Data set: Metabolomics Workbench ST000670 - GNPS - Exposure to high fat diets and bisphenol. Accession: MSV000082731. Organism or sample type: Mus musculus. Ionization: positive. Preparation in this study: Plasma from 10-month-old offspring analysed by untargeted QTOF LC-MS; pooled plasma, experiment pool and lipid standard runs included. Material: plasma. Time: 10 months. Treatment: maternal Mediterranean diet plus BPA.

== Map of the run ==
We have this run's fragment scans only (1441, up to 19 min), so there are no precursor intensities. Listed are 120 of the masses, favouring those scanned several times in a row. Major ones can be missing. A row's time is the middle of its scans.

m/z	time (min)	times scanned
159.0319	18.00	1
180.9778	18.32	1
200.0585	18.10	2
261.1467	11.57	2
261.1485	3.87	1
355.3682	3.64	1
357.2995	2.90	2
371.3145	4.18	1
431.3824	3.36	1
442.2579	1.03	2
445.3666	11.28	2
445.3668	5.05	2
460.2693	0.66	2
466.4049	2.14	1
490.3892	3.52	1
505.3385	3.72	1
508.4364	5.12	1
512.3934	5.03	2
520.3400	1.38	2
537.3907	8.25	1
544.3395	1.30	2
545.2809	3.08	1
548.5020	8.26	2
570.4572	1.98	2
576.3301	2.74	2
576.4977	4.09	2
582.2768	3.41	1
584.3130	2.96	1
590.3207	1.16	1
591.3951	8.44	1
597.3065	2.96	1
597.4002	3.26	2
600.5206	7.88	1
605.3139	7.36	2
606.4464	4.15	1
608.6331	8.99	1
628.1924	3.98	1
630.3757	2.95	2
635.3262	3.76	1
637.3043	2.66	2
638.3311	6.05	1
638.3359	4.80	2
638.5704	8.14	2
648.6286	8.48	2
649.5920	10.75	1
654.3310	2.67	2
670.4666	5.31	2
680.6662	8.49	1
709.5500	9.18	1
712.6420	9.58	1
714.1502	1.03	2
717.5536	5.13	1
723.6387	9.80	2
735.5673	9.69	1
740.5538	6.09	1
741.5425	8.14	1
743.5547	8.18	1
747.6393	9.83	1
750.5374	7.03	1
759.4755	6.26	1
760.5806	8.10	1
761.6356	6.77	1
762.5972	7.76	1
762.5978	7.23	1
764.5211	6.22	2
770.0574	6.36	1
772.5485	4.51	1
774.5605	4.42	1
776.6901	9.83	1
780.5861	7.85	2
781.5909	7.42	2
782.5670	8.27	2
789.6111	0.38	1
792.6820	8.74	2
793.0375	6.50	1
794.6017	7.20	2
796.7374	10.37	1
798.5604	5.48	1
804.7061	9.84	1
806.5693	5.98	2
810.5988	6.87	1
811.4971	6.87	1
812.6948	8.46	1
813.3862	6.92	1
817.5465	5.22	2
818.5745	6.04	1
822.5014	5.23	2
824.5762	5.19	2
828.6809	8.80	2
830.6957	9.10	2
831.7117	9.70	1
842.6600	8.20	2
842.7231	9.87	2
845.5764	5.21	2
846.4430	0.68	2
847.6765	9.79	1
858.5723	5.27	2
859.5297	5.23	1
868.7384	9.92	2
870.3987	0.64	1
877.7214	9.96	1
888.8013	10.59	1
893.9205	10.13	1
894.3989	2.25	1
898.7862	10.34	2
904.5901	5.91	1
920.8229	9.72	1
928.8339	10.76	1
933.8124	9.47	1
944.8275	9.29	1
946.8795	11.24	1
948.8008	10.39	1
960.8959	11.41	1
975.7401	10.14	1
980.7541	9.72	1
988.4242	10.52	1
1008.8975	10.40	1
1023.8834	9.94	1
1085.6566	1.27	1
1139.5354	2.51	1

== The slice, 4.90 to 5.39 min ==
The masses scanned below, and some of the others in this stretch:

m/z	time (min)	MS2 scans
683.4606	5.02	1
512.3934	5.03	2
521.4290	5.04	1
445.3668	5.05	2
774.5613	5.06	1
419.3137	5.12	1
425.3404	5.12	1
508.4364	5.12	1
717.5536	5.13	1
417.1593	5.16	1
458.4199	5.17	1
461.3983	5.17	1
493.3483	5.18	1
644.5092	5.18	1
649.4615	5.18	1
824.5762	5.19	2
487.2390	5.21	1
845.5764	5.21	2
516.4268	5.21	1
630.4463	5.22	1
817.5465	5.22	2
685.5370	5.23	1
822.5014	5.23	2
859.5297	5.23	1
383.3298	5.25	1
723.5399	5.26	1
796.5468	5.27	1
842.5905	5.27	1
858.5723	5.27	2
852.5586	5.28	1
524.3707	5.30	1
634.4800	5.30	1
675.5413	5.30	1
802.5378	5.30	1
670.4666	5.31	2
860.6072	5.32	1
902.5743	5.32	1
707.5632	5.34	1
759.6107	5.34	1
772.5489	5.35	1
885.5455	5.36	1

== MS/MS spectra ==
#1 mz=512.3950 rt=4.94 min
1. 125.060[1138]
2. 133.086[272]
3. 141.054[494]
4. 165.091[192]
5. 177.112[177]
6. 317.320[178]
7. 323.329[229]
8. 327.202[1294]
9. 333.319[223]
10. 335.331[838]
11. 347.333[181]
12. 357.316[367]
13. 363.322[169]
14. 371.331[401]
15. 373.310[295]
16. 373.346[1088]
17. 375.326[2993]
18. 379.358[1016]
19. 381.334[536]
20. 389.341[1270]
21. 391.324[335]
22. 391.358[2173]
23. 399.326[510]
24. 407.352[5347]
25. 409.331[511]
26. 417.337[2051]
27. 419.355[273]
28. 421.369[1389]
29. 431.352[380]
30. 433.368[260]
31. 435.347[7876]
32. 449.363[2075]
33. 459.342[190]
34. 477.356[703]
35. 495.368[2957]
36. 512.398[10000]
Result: Likely formula C29H50O6 ([M+NH4]+, ion C29H54NO6+).
Peak assignments:
- m/z 125.060 C7H9O2+
- m/z 141.054 C7H9O3+
- m/z 335.331 C23H43O+
- m/z 371.331 C26H43O+
- m/z 373.346 C26H45O+
- m/z 375.326 C25H43O2+
- m/z 379.358 C25H47O2+
- m/z 381.334 C24H45O3+
- m/z 389.341 C26H45O2+
- m/z 391.358 C26H47O2+
- m/z 399.326 C27H43O2+
- m/z 407.352 C26H47O3+
- m/z 409.331 C25H45O4+
- m/z 417.337 C27H45O3+
- m/z 421.369 C27H49O3+
- m/z 431.352 C28H47O3+
- m/z 435.347 C27H47O4+
- m/z 449.363 C28H49O4+
- m/z 477.356 C29H49O5+
- m/z 495.368 C29H51O6+
- m/z 512.398 C29H54NO6+ (precursor)

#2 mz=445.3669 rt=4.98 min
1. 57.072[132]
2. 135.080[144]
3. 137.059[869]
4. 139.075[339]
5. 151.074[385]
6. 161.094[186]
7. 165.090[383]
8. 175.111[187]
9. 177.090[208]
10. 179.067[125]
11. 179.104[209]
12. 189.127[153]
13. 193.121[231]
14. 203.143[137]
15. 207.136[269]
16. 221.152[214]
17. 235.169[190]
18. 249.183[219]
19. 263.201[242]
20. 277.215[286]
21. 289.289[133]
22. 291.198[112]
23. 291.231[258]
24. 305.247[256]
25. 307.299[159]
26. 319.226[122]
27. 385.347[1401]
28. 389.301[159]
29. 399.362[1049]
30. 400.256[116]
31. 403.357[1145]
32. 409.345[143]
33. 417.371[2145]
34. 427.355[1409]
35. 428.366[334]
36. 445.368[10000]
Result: Ion formula C29H49O3+; adduct and structure open. Likely class: Prenol lipids.
Peak assignments:
- m/z 135.080 C9H11O+
- m/z 137.059 C8H9O2+
- m/z 139.075 C8H11O2+
- m/z 165.090 C10H13O2+
- m/z 175.111 C12H15O+
- m/z 177.090 C11H13O2+
- m/z 189.127 C13H17O+
- m/z 193.121 C12H17O2+
- m/z 203.143 C14H19O+
- m/z 235.169 C15H23O2+
- m/z 263.201 C17H27O2+
- m/z 277.215 C18H29O2+
- m/z 289.289 C21H37+
- m/z 291.231 C19H31O2+
- m/z 305.247 C20H33O2+
- m/z 307.299 C21H39O+
- m/z 319.226 C20H31O3+
- m/z 385.347 C27H45O+
- m/z 399.362 C28H47O+
- m/z 403.357 C27H47O2+
- m/z 409.345 C29H45O+
- m/z 417.371 C28H49O2+
- m/z 427.355 C29H47O2+
- m/z 428.366 C29H48O2+•
- m/z 445.368 C29H49O3+ (precursor)

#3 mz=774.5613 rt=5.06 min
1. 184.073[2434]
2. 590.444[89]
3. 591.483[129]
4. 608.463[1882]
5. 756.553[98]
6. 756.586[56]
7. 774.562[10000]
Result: Likely the lipid PC 34:2;O (C42H80NO9P, [M+H]+).
Peak assignments:
- m/z 184.073 C5H15NO4P+
- m/z 608.463 C32H67NO7P+
- m/z 756.553 C42H79NO8P+
- m/z 774.562 C42H81NO9P+ (precursor)

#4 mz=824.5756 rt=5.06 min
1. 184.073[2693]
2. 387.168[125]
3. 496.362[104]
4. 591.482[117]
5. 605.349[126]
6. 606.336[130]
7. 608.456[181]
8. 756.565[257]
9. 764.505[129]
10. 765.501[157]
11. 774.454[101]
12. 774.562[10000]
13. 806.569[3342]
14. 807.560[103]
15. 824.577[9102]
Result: Likely the lipid PC 38:5;O (C46H82NO9P, [M+H]+).
Peak assignments:
- m/z 184.073 C5H15NO4P+
- m/z 774.562 C42H81NO9P+
- m/z 806.569 C46H81NO8P+
- m/z 824.577 C46H83NO9P+ (precursor)

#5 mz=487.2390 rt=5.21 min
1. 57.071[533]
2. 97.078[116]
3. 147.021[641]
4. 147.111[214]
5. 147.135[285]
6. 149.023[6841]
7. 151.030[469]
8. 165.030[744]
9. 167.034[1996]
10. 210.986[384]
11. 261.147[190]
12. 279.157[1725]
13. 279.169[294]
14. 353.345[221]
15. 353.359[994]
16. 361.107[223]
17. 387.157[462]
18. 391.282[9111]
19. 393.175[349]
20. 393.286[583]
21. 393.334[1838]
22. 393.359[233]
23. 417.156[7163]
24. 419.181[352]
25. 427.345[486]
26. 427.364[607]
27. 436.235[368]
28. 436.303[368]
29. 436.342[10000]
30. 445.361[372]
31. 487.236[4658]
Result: Ion formula probably C24H41O6P2+. A better scan would help confirm this.

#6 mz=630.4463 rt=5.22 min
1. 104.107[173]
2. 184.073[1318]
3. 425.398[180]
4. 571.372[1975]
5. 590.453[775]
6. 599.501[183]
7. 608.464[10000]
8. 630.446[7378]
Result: Ion formula probably C32H66NNaO7P+.

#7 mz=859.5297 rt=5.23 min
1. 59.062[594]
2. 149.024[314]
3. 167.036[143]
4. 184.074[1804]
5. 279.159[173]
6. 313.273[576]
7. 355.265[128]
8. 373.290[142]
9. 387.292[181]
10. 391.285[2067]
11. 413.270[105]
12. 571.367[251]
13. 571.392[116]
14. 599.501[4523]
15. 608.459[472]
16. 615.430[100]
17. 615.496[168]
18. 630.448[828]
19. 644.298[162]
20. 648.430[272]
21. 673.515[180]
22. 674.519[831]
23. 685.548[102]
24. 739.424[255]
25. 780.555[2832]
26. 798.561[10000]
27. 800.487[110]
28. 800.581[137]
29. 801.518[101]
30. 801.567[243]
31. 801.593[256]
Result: Ion formula probably C45H80O13P+. Another ion of the same compound would help confirm this.

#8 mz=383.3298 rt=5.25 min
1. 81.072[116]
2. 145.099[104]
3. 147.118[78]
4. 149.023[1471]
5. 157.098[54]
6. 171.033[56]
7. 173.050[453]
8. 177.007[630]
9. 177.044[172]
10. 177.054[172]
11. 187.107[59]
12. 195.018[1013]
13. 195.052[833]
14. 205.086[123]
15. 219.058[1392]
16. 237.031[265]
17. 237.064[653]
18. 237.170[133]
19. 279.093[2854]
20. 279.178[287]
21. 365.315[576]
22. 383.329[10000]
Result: Ion formula probably C27H43O+. This spectrum alone may not be enough to confirm it.

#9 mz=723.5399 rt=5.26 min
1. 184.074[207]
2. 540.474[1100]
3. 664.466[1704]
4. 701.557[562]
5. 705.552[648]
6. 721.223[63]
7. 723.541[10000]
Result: [M+Na]+ of SM 34:2;O2, C39H77N2O6P.
Peak assignments:
- m/z 664.466 C36H68NNaO6P+
- m/z 723.541 C39H77N2NaO6P+ (precursor)

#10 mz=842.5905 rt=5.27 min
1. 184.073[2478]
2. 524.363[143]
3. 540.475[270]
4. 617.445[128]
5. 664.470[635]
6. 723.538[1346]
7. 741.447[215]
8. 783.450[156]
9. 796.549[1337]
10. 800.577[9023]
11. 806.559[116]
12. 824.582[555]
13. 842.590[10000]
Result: Ion formula probably C46H85NO10P+.
Peak assignments:
- m/z 184.073 C5H15NO4P+
- m/z 664.470 C38H67NO6P+
- m/z 796.549 C44H79NO9P+
- m/z 800.577 C44H83NO9P+
- m/z 824.582 C46H83NO9P+
- m/z 842.590 C46H85NO10P+ (precursor)

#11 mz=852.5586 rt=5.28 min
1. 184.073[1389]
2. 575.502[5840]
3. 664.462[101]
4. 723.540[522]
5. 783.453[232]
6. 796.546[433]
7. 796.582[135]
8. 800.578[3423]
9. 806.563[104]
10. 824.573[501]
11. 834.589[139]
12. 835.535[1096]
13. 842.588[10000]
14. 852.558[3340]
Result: Fragments are those of a phosphatidylinositol. Mass fits PI 34:2, C43H79O13P, as [M+NH4]+. Only the total of carbons and double bonds is known.
Peak assignments:
- m/z 575.502 C37H67O4+
- m/z 723.540 C42H75O9+
- m/z 835.535 C43H80O13P+
- m/z 852.558 C43H83NO13P+ (precursor)

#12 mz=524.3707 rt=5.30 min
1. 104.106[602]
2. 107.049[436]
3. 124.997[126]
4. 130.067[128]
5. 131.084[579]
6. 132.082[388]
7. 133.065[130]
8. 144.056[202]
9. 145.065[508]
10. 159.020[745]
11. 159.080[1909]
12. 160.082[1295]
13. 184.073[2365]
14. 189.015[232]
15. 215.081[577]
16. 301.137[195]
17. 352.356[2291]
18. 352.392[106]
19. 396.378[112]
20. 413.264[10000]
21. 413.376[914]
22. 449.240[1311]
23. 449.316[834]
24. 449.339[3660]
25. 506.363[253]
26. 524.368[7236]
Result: Ion formula C26H55NO7P+; adduct and structure open. A better scan would help confirm this.

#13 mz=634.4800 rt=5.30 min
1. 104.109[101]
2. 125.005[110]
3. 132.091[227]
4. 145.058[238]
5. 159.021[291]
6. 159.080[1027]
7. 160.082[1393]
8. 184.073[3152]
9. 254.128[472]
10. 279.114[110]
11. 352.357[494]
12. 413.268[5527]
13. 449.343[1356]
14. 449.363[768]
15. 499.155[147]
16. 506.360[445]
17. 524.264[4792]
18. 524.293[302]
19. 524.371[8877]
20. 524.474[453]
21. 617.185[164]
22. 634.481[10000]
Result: Likely formula C34H68NO7P ([M+H]+, ion C34H69NO7P+). Likely class: Glycerophospholipids.
Peak assignments:
- m/z 159.080 C11H11O+
- m/z 184.073 C5H15NO4P+
- m/z 352.357 C23H46NO+
- m/z 413.268 C19H42O7P+
- m/z 506.360 C26H53NO6P+
- m/z 524.371 C26H55NO7P+
- m/z 634.481 C34H69NO7P+ (precursor)

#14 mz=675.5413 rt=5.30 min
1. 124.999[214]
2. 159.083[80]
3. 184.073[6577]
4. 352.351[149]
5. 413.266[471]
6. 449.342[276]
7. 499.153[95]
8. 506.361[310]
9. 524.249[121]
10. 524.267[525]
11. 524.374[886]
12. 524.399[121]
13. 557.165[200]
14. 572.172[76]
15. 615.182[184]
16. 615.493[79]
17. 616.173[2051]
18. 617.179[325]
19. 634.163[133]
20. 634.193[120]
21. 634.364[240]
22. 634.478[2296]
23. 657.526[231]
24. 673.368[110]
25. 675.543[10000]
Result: [M+H]+ of SM 32:1;O2, C37H75N2O6P (rule-based lipid annotation).
Peak assignments:
- m/z 184.073 C5H15NO4P+
- m/z 449.342 C24H50O5P+
- m/z 506.361 C26H53NO6P+
- m/z 675.543 C37H76N2O6P+ (precursor)

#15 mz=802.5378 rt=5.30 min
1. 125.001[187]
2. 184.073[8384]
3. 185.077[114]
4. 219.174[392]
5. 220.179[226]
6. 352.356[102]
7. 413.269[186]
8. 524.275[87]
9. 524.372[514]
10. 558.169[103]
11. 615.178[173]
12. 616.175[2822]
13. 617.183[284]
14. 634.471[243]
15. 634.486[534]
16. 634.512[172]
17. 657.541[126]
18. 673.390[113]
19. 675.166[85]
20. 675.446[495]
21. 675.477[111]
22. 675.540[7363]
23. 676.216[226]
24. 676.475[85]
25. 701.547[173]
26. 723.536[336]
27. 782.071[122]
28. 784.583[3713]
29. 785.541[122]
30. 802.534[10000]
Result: [M+H]+ of PC 38:8, C46H76NO8P (rule-based lipid annotation).
Peak assignments:
- m/z 184.073 C5H15NO4P+
- m/z 219.174 C15H23O+
- m/z 634.486 C41H64NO4+
- m/z 802.534 C46H77NO8P+ (precursor)

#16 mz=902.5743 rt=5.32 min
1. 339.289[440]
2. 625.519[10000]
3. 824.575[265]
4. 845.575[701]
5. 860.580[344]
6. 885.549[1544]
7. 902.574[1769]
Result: Lipid: PI 38:5 (C47H81O13P, [M+NH4]+). Sum composition; the individual chains are not resolved.
Peak assignments:
- m/z 339.289 C21H39O3+
- m/z 885.549 C47H82O13P+
- m/z 902.574 C47H85NO13P+ (precursor)

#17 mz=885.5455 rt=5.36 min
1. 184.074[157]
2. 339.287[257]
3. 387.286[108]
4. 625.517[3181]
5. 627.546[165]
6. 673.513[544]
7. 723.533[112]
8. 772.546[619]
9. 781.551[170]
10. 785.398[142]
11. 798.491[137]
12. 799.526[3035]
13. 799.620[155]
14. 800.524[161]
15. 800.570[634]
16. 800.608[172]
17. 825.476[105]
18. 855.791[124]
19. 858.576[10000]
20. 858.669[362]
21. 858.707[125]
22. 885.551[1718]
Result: Appears at about the same time as scan 16, and together they fit one molecule, C47H81O13P, as [M+NH4]+ there and [M+H]+ here. So this ion is probably C47H82O13P+.

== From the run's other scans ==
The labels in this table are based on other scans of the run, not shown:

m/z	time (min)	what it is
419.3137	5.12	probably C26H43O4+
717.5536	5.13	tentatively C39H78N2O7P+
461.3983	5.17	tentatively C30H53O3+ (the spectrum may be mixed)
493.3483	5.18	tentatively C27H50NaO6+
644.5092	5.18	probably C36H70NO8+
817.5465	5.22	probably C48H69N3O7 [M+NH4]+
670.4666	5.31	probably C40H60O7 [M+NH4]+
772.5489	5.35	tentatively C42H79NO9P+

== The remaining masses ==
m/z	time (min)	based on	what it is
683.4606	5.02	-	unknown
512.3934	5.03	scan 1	probably C29H50O6 [M+NH4]+
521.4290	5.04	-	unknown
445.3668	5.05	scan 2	C29H49O3+
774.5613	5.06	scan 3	likely PC 34:2;O, C42H80NO9P [M+H]+
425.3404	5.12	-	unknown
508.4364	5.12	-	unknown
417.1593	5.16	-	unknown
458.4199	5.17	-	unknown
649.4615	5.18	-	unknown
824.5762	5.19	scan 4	likely PC 38:5;O, C46H82NO9P [M+H]+
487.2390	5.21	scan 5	tentatively C24H41O6P2+
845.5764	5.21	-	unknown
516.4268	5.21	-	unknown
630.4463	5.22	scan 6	tentatively C32H66NNaO7P+
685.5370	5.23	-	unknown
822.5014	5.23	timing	probably [M+Na]+ of the molecule that gives 817.5465 (C48H69N3O7)
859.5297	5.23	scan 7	tentatively C45H80O13P+
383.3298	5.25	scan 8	tentatively C27H43O+
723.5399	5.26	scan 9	SM 34:2;O2, C39H77N2O6P [M+Na]+
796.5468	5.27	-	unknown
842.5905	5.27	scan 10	tentatively C46H85NO10P+
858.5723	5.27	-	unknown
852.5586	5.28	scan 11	PI 34:2, C43H79O13P [M+NH4]+
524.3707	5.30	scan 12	probably C26H55NO7P+
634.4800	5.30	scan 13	probably C34H68NO7P [M+H]+
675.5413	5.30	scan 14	SM 32:1;O2, C37H75N2O6P [M+H]+
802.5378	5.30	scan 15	PC 38:8, C46H76NO8P [M+H]+
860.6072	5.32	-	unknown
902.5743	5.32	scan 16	PI 38:5, C47H81O13P [M+NH4]+
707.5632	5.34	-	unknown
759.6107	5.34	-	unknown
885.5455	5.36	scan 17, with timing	probably [M+H]+ of the molecule that gives 902.5743 (PI 38:5)

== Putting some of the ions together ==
- At 5.22 min, 2 masses probably come from one molecule, C48H69N3O7: 817.5465 [M+NH4]+ and 822.5014 [M+Na]+.
- At 5.32 min, 2 masses probably come from one molecule, PI 38:5 (C47H81O13P): 902.5743 [M+NH4]+ and 885.5455 [M+H]+.